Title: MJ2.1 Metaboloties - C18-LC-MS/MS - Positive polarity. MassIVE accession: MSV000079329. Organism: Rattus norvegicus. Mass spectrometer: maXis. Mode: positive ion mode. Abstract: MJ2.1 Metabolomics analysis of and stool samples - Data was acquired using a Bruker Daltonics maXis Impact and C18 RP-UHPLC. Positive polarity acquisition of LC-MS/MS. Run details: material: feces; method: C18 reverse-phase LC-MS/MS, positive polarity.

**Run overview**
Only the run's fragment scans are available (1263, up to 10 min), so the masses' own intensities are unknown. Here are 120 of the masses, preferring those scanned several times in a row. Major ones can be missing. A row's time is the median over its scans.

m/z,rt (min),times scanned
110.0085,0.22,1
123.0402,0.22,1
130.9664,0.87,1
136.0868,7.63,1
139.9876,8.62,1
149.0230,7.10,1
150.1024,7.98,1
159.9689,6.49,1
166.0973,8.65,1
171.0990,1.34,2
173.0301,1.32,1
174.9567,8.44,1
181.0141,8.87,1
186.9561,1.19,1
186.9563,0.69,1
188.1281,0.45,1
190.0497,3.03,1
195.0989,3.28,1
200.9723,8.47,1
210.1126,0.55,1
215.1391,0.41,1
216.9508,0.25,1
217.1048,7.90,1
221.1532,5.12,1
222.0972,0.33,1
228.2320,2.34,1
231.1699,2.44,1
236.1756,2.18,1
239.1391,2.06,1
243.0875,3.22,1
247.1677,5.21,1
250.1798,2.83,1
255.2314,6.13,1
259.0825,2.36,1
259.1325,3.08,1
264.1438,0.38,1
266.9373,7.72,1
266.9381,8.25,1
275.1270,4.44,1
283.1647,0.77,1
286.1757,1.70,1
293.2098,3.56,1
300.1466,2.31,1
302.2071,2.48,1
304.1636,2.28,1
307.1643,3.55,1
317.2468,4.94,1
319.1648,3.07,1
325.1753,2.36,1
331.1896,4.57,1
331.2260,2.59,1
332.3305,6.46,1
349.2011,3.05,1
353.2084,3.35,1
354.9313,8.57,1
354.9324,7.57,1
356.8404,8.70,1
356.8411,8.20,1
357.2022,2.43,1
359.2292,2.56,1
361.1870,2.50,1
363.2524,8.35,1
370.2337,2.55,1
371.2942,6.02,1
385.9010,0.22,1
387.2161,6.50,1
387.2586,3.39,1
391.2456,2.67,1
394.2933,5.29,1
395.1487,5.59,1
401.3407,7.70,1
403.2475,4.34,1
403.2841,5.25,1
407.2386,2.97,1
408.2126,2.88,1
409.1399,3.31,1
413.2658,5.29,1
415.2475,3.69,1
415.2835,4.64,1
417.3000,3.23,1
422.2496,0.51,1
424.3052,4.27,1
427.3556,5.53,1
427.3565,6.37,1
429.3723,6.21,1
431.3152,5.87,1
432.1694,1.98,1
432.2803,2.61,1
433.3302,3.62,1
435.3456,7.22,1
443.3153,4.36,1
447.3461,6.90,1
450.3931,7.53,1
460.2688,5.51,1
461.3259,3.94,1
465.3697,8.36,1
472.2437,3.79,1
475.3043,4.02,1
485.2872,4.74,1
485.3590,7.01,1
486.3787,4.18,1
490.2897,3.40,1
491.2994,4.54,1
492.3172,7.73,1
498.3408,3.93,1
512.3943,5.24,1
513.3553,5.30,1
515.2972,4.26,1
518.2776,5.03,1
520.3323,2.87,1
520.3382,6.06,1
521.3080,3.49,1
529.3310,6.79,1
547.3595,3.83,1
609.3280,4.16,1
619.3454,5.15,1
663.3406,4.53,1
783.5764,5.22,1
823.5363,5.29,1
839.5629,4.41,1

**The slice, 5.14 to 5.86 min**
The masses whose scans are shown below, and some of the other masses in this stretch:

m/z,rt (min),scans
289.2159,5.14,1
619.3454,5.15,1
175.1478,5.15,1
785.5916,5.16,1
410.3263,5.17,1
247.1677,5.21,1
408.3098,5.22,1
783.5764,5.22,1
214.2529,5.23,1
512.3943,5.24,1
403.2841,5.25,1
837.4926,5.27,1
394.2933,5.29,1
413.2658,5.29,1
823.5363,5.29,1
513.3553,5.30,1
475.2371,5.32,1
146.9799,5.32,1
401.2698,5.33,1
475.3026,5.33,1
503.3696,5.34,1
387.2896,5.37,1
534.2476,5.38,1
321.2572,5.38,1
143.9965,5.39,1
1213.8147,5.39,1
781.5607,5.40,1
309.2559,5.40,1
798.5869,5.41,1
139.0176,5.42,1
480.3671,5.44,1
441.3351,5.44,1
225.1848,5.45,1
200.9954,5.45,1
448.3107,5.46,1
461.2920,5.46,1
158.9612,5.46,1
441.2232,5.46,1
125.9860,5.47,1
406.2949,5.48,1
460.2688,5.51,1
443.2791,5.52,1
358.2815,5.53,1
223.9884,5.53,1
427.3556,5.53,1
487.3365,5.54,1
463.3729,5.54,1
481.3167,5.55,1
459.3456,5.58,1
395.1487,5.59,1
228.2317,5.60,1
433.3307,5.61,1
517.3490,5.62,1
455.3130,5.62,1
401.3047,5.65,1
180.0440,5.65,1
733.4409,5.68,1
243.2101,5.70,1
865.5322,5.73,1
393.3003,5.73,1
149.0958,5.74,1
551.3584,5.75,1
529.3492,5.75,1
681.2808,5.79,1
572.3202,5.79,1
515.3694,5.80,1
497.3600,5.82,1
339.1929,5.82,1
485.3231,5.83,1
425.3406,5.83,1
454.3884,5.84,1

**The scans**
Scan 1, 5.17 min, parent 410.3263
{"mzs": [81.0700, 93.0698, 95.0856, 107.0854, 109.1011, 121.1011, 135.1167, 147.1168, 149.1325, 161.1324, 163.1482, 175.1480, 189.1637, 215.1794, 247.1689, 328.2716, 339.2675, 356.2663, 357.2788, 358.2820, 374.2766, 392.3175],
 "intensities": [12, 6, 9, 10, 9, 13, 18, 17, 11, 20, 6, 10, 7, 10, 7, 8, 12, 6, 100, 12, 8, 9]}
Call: C24H40O4, [M+NH4]+: Deoxycholic acid or an isomer (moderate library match). CC(CCC(=O)O)C1CCC2C3CCC4CC(O)CCC4(C)C3CC(O)C12C Ambiguous: ChenoDeoxyCholic acid (CC(CCC(=O)O)C1CCC2C3C(O)CC4CC(O)CCC4(C)C3CCC12C) fits too.
Assigned peaks:
81.0700: C6H9+
93.0698: C7H9+
95.0856: C7H11+
107.0854: C8H11+
109.1011: C8H13+
121.1011: C9H13+
135.1167: C10H15+
147.1168: C11H15+
149.1325: C11H17+
161.1324: C12H17+
163.1482: C12H19+
175.1480: C13H19+
189.1637: C14H21+
215.1794: C16H23+
339.2675: C24H35O+
357.2788: C24H37O2+ (loss of 2 H2O + NH3)

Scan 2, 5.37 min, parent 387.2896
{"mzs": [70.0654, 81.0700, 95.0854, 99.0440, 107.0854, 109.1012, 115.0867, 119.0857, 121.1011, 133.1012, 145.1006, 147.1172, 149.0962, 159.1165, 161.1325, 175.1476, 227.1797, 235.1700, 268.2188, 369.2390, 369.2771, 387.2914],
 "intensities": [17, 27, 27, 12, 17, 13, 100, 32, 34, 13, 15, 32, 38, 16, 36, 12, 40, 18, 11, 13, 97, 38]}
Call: Small ions: 161.1325 C12H17+, 159.1165 C12H15+, 149.0962 C10H13O+, 147.1172 C11H15+, 145.1006 C11H13+, 133.1012 C10H13+, 121.1011 C9H13+, 119.0857 C9H11+, 115.0867 C5H11N2O+, 109.1012 C8H13+, 107.0854 C8H11+, 99.0440 C5H7O2+, 95.0854 C7H11+, 81.0700 C6H9+, 70.0654 C4H8N+. No confident formula. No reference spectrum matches.

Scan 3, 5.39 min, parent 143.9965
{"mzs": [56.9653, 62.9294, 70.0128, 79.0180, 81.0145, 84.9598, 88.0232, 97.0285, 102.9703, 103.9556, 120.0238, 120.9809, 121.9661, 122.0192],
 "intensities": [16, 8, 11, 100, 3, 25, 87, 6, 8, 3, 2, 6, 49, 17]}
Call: Small ions: 97.0285 C5H5O2+, 79.0180 C5H3O+. No confident formula. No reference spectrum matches.

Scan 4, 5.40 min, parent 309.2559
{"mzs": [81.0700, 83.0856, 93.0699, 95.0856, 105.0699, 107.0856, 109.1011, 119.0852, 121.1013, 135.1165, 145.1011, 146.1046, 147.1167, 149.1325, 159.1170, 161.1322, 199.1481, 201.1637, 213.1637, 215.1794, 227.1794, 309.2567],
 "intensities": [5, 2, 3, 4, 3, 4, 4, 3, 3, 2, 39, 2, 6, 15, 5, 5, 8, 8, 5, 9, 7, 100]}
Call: Ion formula probably C23H33+. Another ion of the same compound would help confirm this. Estimated probability 0.58.
Assigned peaks:
81.0700: C6H9+
83.0856: C6H11+
93.0699: C7H9+
95.0856: C7H11+
105.0699: C8H9+
107.0856: C8H11+
109.1011: C8H13+
119.0852: C9H11+
121.1013: C9H13+
135.1165: C10H15+
145.1011: C11H13+
147.1167: C11H15+
149.1325: C11H17+
159.1170: C12H15+
161.1322: C12H17+
199.1481: C15H19+
201.1637: C15H21+
213.1637: C16H21+ (loss of C7H12)
215.1794: C16H23+ (loss of C7H10)
227.1794: C17H23+ (loss of C6H10)
309.2567: C23H33+ precursor

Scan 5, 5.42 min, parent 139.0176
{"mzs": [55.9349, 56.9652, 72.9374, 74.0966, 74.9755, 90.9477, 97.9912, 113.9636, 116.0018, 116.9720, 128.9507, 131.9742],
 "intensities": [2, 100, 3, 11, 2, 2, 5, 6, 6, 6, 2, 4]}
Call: Reads as inorganic or metal-containing ion. Estimated probability 0.80.

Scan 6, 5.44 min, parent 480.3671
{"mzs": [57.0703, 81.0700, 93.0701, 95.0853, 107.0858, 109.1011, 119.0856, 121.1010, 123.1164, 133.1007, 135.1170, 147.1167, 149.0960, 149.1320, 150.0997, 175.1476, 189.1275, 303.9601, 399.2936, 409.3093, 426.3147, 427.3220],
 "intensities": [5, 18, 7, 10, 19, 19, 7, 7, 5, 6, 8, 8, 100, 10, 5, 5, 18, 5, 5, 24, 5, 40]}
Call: Ion C28H50NO5+, likely [M+NH4]+ of C28H46O5; structure open. Estimated probability 0.86.
Assigned peaks:
57.0703: C4H9+
81.0700: C6H9+
93.0701: C7H9+
95.0853: C7H11+
107.0858: C8H11+
109.1011: C8H13+
119.0856: C9H11+
121.1010: C9H13+
123.1164: C9H15+
133.1007: C10H13+
135.1170: C10H15+
147.1167: C11H15+
149.0960: C10H13O+
149.1320: C11H17+
175.1476: C13H19+
189.1275: C13H17O+
409.3093: C28H41O2+
427.3220: C28H43O3+ (loss of 2 H2O + NH3)

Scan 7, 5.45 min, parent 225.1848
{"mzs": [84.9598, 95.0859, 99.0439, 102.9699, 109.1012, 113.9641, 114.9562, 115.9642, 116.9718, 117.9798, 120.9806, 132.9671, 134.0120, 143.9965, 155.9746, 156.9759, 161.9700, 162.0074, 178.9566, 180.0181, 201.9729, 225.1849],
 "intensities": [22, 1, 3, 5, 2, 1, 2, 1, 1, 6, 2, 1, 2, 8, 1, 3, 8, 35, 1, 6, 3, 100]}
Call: Ion formula probably C14H25O2+. The call may need more than this one scan.

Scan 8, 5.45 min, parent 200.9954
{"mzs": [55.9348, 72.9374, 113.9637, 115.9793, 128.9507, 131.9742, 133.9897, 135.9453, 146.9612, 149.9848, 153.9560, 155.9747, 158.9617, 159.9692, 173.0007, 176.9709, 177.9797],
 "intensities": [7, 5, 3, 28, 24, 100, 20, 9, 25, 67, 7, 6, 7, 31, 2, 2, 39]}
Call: Reads as inorganic or metal-containing ion. Estimated probability 0.80.

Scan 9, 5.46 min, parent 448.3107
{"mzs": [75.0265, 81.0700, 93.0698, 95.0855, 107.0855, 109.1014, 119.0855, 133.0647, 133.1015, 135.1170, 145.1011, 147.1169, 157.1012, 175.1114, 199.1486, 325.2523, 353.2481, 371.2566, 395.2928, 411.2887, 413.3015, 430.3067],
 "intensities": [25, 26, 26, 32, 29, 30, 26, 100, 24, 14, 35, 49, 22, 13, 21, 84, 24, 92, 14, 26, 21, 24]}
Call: Small ions: 157.1012 C12H13+, 147.1169 C11H15+, 145.1011 C11H13+, 135.1170 C10H15+, 133.1015 C10H13+, 119.0855 C9H11+, 109.1014 C8H13+, 107.0855 C8H11+, 95.0855 C7H11+, 93.0698 C7H9+, 81.0700 C6H9+. No confident formula. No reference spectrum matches.

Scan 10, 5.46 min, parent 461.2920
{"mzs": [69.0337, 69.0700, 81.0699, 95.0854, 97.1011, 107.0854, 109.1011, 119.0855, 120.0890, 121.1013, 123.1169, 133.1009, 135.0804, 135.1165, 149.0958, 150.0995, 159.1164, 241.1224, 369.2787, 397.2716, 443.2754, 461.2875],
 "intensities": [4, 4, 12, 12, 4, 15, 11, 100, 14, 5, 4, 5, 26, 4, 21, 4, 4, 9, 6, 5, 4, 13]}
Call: Small ions: 149.0958 C10H13O+, 135.0804 C9H11O+, 121.1013 C9H13+, 119.0855 C9H11+, 109.1011 C8H13+, 107.0854 C8H11+, 95.0854 C7H11+, 81.0699 C6H9+. No confident formula. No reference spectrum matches.

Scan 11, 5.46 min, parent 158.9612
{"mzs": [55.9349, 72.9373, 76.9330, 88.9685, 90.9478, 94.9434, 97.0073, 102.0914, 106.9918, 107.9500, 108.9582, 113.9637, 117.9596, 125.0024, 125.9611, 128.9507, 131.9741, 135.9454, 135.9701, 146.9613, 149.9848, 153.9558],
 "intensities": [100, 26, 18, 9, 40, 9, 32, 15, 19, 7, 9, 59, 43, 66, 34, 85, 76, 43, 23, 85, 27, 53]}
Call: Reads as inorganic or metal-containing ion. Estimated probability 0.80.

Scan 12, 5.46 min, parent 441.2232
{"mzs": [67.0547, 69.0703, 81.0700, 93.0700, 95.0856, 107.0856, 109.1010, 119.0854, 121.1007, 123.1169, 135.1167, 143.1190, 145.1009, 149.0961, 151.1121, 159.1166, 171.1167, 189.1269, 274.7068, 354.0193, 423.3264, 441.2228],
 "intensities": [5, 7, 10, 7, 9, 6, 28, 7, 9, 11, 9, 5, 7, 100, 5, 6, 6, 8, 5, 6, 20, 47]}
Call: Ion C24H34NaO6+, likely [M+Na]+ of C24H34O6; structure open. Estimated probability 0.86.
Assigned peaks:
67.0547: C5H7+
69.0703: C5H9+
81.0700: C6H9+
93.0700: C7H9+
95.0856: C7H11+
107.0856: C8H11+
109.1010: C8H13+
119.0854: C9H11+
121.1007: C9H13+
123.1169: C9H15+
135.1167: C10H15+
145.1009: C11H13+
149.0961: C10H13O+
151.1121: C10H15O+
159.1166: C12H15+
171.1167: C13H15+
189.1269: C13H17O+
441.2228: C24H34NaO6+ precursor

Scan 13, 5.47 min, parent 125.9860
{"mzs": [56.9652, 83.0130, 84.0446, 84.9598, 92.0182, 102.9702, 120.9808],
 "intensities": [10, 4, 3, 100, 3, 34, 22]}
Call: Reads as calcium adduct ion (CaC3H4NO2+). Estimated probability 0.65.

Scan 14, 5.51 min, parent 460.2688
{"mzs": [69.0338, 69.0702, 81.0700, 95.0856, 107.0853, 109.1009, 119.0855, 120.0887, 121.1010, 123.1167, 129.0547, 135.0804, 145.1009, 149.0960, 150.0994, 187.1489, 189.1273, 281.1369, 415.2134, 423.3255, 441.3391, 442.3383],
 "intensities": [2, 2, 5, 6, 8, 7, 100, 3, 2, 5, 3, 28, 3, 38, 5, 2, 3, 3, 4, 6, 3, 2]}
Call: Ion C26H38NO6+, likely [M+NH4]+ of C26H34O6; structure open. Estimated probability 0.71.
Assigned peaks:
81.0700: C6H9+
95.0856: C7H11+
107.0853: C8H11+
109.1009: C8H13+
119.0855: C9H11+
123.1167: C9H15+
135.0804: C9H11O+
149.0960: C10H13O+

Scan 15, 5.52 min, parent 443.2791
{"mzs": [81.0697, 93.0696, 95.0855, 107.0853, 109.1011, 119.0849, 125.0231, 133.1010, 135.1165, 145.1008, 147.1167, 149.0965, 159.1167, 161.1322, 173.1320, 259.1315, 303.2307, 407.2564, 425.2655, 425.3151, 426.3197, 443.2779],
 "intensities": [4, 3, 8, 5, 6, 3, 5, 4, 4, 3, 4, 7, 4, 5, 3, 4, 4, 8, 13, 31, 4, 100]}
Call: Composition C27H39O5+; not identified further. Estimated probability 0.92.
Candidates for C27H38O5 [M+H]+, with the chance of each:
CCC(=O)OC1CCC2(C)C(CCC3C2CCC2(C)C(c4ccc(=O)oc4)CCC32O)C1 10%
none of these 90%
Assigned peaks:
81.0697: C6H9+
93.0696: C7H9+
95.0855: C7H11+
107.0853: C8H11+
109.1011: C8H13+
119.0849: C9H11+
125.0231: C6H5O3+
133.1010: C10H13+
135.1165: C10H15+
145.1008: C11H13+
147.1167: C11H15+
149.0965: C10H13O+
159.1167: C12H15+
161.1322: C12H17+
173.1320: C13H17+
303.2307: C20H31O2+
407.2564: C27H35O3+ (loss of 2 H2O)
443.2779: C27H39O5+ precursor

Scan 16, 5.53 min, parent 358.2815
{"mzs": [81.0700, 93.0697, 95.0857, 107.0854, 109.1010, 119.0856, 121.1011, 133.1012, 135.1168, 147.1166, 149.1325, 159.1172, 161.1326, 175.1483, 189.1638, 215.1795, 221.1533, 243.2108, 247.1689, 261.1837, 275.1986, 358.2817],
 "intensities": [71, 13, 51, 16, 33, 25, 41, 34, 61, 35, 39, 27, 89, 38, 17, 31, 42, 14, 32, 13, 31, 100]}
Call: Small ions: 161.1326 C12H17+, 149.1325 C11H17+, 147.1166 C11H15+, 135.1168 C10H15+, 133.1012 C10H13+, 121.1011 C9H13+, 119.0856 C9H11+, 109.1010 C8H13+, 107.0854 C8H11+, 95.0857 C7H11+, 93.0697 C7H9+, 81.0700 C6H9+. No confident formula. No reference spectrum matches.

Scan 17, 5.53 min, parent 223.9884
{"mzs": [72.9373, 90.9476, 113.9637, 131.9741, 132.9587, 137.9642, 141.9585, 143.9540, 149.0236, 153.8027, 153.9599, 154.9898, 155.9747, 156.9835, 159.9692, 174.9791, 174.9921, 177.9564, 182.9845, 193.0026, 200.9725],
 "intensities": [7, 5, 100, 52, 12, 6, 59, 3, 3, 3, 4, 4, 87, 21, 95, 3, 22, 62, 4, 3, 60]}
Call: Reads as inorganic or metal-containing ion. Estimated probability 0.80.

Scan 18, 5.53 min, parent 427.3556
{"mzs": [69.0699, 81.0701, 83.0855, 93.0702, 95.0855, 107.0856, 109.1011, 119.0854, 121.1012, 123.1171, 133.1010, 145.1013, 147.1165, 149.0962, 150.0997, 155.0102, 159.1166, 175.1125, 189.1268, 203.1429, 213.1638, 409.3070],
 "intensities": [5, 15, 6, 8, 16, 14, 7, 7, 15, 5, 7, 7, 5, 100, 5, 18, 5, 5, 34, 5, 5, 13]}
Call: Ion C29H47O2+, likely [M+H]+ of C29H46O2; structure open. Estimated probability 0.82.
Candidates for C29H46O2 [M+H]+, with the chance of each:
CC(C)=CCCC(C)=CCCC(C)CCCC1(C)CCc2c(C)c(O)c(C)c(C)c2O1 14%
CC(=CCCC1(C)CCc2c(C)cc(C)c(C)c2O1)CCC=C(C)CCCC(C)CO (in silico) 9%
none of these 77%
Assigned peaks:
69.0699: C5H9+
81.0701: C6H9+
83.0855: C6H11+
93.0702: C7H9+
95.0855: C7H11+
107.0856: C8H11+
109.1011: C8H13+
119.0854: C9H11+
121.1012: C9H13+
123.1171: C9H15+
133.1010: C10H13+
145.1013: C11H13+
147.1165: C11H15+
149.0962: C10H13O+
159.1166: C12H15+
175.1125: C12H15O+
189.1268: C13H17O+
203.1429: C14H19O+
213.1638: C16H21+

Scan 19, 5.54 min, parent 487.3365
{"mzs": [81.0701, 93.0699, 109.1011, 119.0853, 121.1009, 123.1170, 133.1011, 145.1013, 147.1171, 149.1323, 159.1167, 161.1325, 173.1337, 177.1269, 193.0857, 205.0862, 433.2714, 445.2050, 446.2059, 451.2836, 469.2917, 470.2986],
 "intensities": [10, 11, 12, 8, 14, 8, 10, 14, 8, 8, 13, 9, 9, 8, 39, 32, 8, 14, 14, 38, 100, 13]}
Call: Small ions: 161.1325 C12H17+, 159.1167 C12H15+, 149.1323 C11H17+, 147.1171 C11H15+, 145.1013 C11H13+, 133.1011 C10H13+, 123.1170 C9H15+, 121.1009 C9H13+, 119.0853 C9H11+, 109.1011 C8H13+, 93.0699 C7H9+, 81.0701 C6H9+. No confident formula. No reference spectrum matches.

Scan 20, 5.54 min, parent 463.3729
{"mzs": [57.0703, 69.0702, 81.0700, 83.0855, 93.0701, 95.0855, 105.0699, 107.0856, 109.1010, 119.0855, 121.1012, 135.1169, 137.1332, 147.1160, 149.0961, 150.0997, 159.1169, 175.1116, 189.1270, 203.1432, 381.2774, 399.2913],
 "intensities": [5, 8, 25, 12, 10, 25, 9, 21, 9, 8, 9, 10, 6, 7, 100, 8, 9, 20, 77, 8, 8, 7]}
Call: Small ions: 159.1169 C12H15+, 149.0961 C10H13O+, 135.1169 C10H15+, 121.1012 C9H13+, 119.0855 C9H11+, 109.1010 C8H13+, 107.0856 C8H11+, 105.0699 C8H9+, 95.0855 C7H11+, 93.0701 C7H9+, 83.0855 C6H11+, 81.0700 C6H9+, 69.0702 C5H9+, 57.0703 C4H9+. Tentative formulas, best first: C24H51N2O6+ 0.15. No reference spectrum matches.

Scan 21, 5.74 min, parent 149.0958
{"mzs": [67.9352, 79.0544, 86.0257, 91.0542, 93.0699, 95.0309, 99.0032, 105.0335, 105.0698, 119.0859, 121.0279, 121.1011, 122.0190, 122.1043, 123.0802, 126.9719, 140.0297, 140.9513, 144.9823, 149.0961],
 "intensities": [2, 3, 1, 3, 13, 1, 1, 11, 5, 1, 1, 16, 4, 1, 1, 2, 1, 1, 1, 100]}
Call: Ion C10H13O+, likely [M+H]+ of C10H12O; structure open. Estimated probability 0.70.
Candidates for C10H12O [M+H]+, with the chance of each:
Mesitaldehyde, Cc1cc(C)c(C=O)c(C)c1 8%
Cuminaldehyde, CC(C)c1ccc(C=O)cc1 3%
2,4,5-trimethylbenzaldehyde, Cc1cc(C)c(C=O)cc1C 3%
none of these 86%
Assigned peaks:
79.0544: C6H7+ (loss of C4H6O)
91.0542: C7H7+ (loss of C3H6O)
93.0699: C7H9+ (loss of C3H4O)
105.0335: C7H5O+ (loss of C3H8)
105.0698: C8H9+ (loss of C2H4O)
119.0859: C9H11+ (loss of CH2O)
121.1011: C9H13+ (loss of CO)
123.0802: C8H11O+ (loss of C2H2)
149.0961: C10H13O+ precursor

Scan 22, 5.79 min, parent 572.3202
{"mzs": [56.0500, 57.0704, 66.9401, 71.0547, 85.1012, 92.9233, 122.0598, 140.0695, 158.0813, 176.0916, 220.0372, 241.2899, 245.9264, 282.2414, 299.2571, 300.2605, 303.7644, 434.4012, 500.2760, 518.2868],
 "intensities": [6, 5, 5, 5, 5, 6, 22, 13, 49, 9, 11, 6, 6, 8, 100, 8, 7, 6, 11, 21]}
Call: Small ions: 158.0813 C7H12NO3+, 122.0598 C7H8NO+, 85.1012 C6H13+, 57.0704 C4H9+, 56.0500 C3H6N+. No confident formula. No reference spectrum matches.

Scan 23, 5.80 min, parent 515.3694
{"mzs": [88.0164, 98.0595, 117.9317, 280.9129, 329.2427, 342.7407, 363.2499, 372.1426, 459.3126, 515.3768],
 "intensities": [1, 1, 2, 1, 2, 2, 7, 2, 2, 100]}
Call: Tentative formulas, best first: C27H51N2O7+ 0.14. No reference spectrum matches.

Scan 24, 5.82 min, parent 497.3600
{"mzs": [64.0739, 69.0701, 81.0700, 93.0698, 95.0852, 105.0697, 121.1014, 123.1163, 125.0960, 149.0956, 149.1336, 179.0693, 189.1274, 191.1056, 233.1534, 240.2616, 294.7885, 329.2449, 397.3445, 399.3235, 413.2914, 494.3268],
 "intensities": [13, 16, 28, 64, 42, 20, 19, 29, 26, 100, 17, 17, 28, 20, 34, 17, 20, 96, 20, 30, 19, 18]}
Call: Small ions: 125.0960 C8H13O+, 123.1163 C9H15+, 121.1014 C9H13+, 105.0697 C8H9+, 95.0852 C7H11+, 93.0698 C7H9+, 81.0700 C6H9+, 69.0701 C5H9+. Tentative formulas, best first: C30H50NaO4+ 0.27. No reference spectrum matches.

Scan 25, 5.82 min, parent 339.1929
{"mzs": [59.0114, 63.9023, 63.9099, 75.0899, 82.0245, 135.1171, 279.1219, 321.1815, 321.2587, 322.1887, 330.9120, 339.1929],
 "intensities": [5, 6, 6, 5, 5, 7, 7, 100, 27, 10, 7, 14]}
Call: Ion C20H28NaO3+, likely [M+Na]+ of C20H28O3; structure open. This scan alone may not settle the call. Estimated probability 0.71.
Candidates for C20H28O3 [M+Na]+, with the chance of each:
CC(C)(O)c1ccc2c(c1)CCC1C(C)(C(=O)O)CCCC21C 35%
CC(C)c1ccc2c(c1)C(O)CC1C(C)(C(=O)O)CCCC21C 11%
none of these 54%
Assigned peaks:
135.1171: C10H15+
321.1815: C20H26NaO2+ (loss of H2O)
339.1929: C20H28NaO3+ precursor

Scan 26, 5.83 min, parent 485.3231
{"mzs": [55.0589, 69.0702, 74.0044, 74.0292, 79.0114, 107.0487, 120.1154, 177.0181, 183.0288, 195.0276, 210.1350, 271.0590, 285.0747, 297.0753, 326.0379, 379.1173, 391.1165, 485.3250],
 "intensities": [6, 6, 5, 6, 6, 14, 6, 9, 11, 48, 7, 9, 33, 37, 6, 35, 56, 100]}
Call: Ion formula probably C28H46NaO5+. Another ion of the same compound would help confirm this.

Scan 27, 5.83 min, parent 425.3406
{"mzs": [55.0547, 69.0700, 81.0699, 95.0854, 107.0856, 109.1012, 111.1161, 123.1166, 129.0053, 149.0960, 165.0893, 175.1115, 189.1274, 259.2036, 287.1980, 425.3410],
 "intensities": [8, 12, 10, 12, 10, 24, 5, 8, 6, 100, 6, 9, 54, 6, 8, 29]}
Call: [M+H]+ of C29H44O2; best candidate, uncertain: alpha-Tocotrienol, CC(C)=CCCC(C)=CCCC(C)=CCCC1(C)CCc2c(C)c(O)c(C)c(C)c2O1. Estimated probability 0.63. Class: Prenol lipids.
Candidates for C29H44O2 [M+H]+, with the chance of each:
alpha-Tocotrienol, CC(C)=CCCC(C)=CCCC(C)=CCCC1(C)CCc2c(C)c(O)c(C)c(C)c2O1 63%
none of these 37%
Assigned peaks:
55.0547: C4H7+
69.0700: C5H9+
81.0699: C6H9+
95.0854: C7H11+
107.0856: C8H11+
109.1012: C8H13+
111.1161: C8H15+
123.1166: C9H15+
149.0960: C10H13O+
175.1115: C12H15O+
189.1274: C13H17O+
425.3410: C29H45O2+ precursor

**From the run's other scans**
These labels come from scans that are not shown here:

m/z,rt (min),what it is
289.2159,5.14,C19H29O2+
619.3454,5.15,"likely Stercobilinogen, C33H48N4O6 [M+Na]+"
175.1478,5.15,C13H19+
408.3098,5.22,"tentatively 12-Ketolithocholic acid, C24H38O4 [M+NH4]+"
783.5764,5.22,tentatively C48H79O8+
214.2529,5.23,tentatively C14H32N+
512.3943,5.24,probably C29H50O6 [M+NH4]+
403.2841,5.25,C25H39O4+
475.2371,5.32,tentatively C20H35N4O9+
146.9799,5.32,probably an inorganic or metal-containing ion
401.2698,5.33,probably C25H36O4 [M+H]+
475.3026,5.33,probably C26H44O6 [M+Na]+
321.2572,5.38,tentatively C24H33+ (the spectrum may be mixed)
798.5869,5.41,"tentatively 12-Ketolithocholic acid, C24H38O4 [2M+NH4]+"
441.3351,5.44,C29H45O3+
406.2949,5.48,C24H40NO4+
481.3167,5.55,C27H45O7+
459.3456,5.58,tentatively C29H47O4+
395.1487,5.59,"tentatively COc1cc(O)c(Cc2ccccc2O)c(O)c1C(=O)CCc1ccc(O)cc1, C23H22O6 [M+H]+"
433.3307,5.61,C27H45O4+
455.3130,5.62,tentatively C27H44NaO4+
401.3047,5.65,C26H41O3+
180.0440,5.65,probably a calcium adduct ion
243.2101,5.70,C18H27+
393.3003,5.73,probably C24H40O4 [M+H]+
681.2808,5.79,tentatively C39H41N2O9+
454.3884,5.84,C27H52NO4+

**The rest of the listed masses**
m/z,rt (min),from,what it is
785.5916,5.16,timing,probably [2M+H]+ of the molecule that gives 410.3263 (tentatively Deoxycholic acid or an isomer)
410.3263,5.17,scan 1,"tentatively Deoxycholic acid or an isomer, C24H40O4 [M+NH4]+"
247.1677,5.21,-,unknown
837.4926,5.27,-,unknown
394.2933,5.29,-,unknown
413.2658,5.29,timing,probably [M+Na]+ of the molecule that gives 408.3098 (tentatively 12-Ketolithocholic acid)
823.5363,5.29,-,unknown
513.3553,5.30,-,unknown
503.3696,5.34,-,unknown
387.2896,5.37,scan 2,unknown
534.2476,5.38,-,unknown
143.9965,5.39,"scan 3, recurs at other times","unknown (perhaps background, or a peak's tail)"
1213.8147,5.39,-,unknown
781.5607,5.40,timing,probably [2M+H]+ of the molecule that gives 798.5869 (tentatively 12-Ketolithocholic acid)
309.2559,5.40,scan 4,tentatively C23H33+
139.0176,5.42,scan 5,probably an inorganic or metal-containing ion
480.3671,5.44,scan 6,probably C28H46O5 [M+NH4]+
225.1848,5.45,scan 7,tentatively C14H25O2+
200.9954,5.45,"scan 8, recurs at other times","probably an inorganic or metal-containing ion (perhaps background, or a peak's tail)"
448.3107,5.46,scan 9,unknown
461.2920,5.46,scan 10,unknown
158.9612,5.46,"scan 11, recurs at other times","probably an inorganic or metal-containing ion (perhaps background, or a peak's tail)"
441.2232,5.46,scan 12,probably C24H34O6 [M+Na]+
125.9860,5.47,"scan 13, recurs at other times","probably a calcium adduct ion (perhaps background, or a peak's tail)"
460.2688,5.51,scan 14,probably C26H34O6 [M+NH4]+
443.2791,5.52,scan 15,C27H39O5+
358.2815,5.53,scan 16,unknown
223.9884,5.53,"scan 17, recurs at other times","probably an inorganic or metal-containing ion (perhaps background, or a peak's tail)"
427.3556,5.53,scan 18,probably C29H46O2 [M+H]+
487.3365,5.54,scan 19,unknown
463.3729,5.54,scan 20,unknown
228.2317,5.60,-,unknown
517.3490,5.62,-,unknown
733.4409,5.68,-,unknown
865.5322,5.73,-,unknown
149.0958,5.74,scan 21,probably C10H12O [M+H]+
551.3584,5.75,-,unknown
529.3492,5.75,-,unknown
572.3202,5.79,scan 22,unknown
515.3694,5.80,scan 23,unknown
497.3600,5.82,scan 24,unknown
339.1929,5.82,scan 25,probably C20H28O3 [M+Na]+
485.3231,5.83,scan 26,tentatively C28H46NaO5+
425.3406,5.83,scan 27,"tentatively alpha-Tocotrienol, C29H44O2 [M+H]+"

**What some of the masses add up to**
- At 5.17 min, 2 masses probably come from one molecule, tentatively Deoxycholic acid or an isomer (C24H40O4): 410.3263 [M+NH4]+ and 785.5916 [2M+H]+.
- At 5.22 min, 2 masses probably come from one molecule, tentatively 12-Ketolithocholic acid (C24H38O4): 408.3098 [M+NH4]+ and 413.2658 [M+Na]+.
- At 5.41 min, 2 masses probably come from one molecule, tentatively 12-Ketolithocholic acid (C24H38O4): 798.5869 [2M+NH4]+ and 781.5607 [2M+H]+.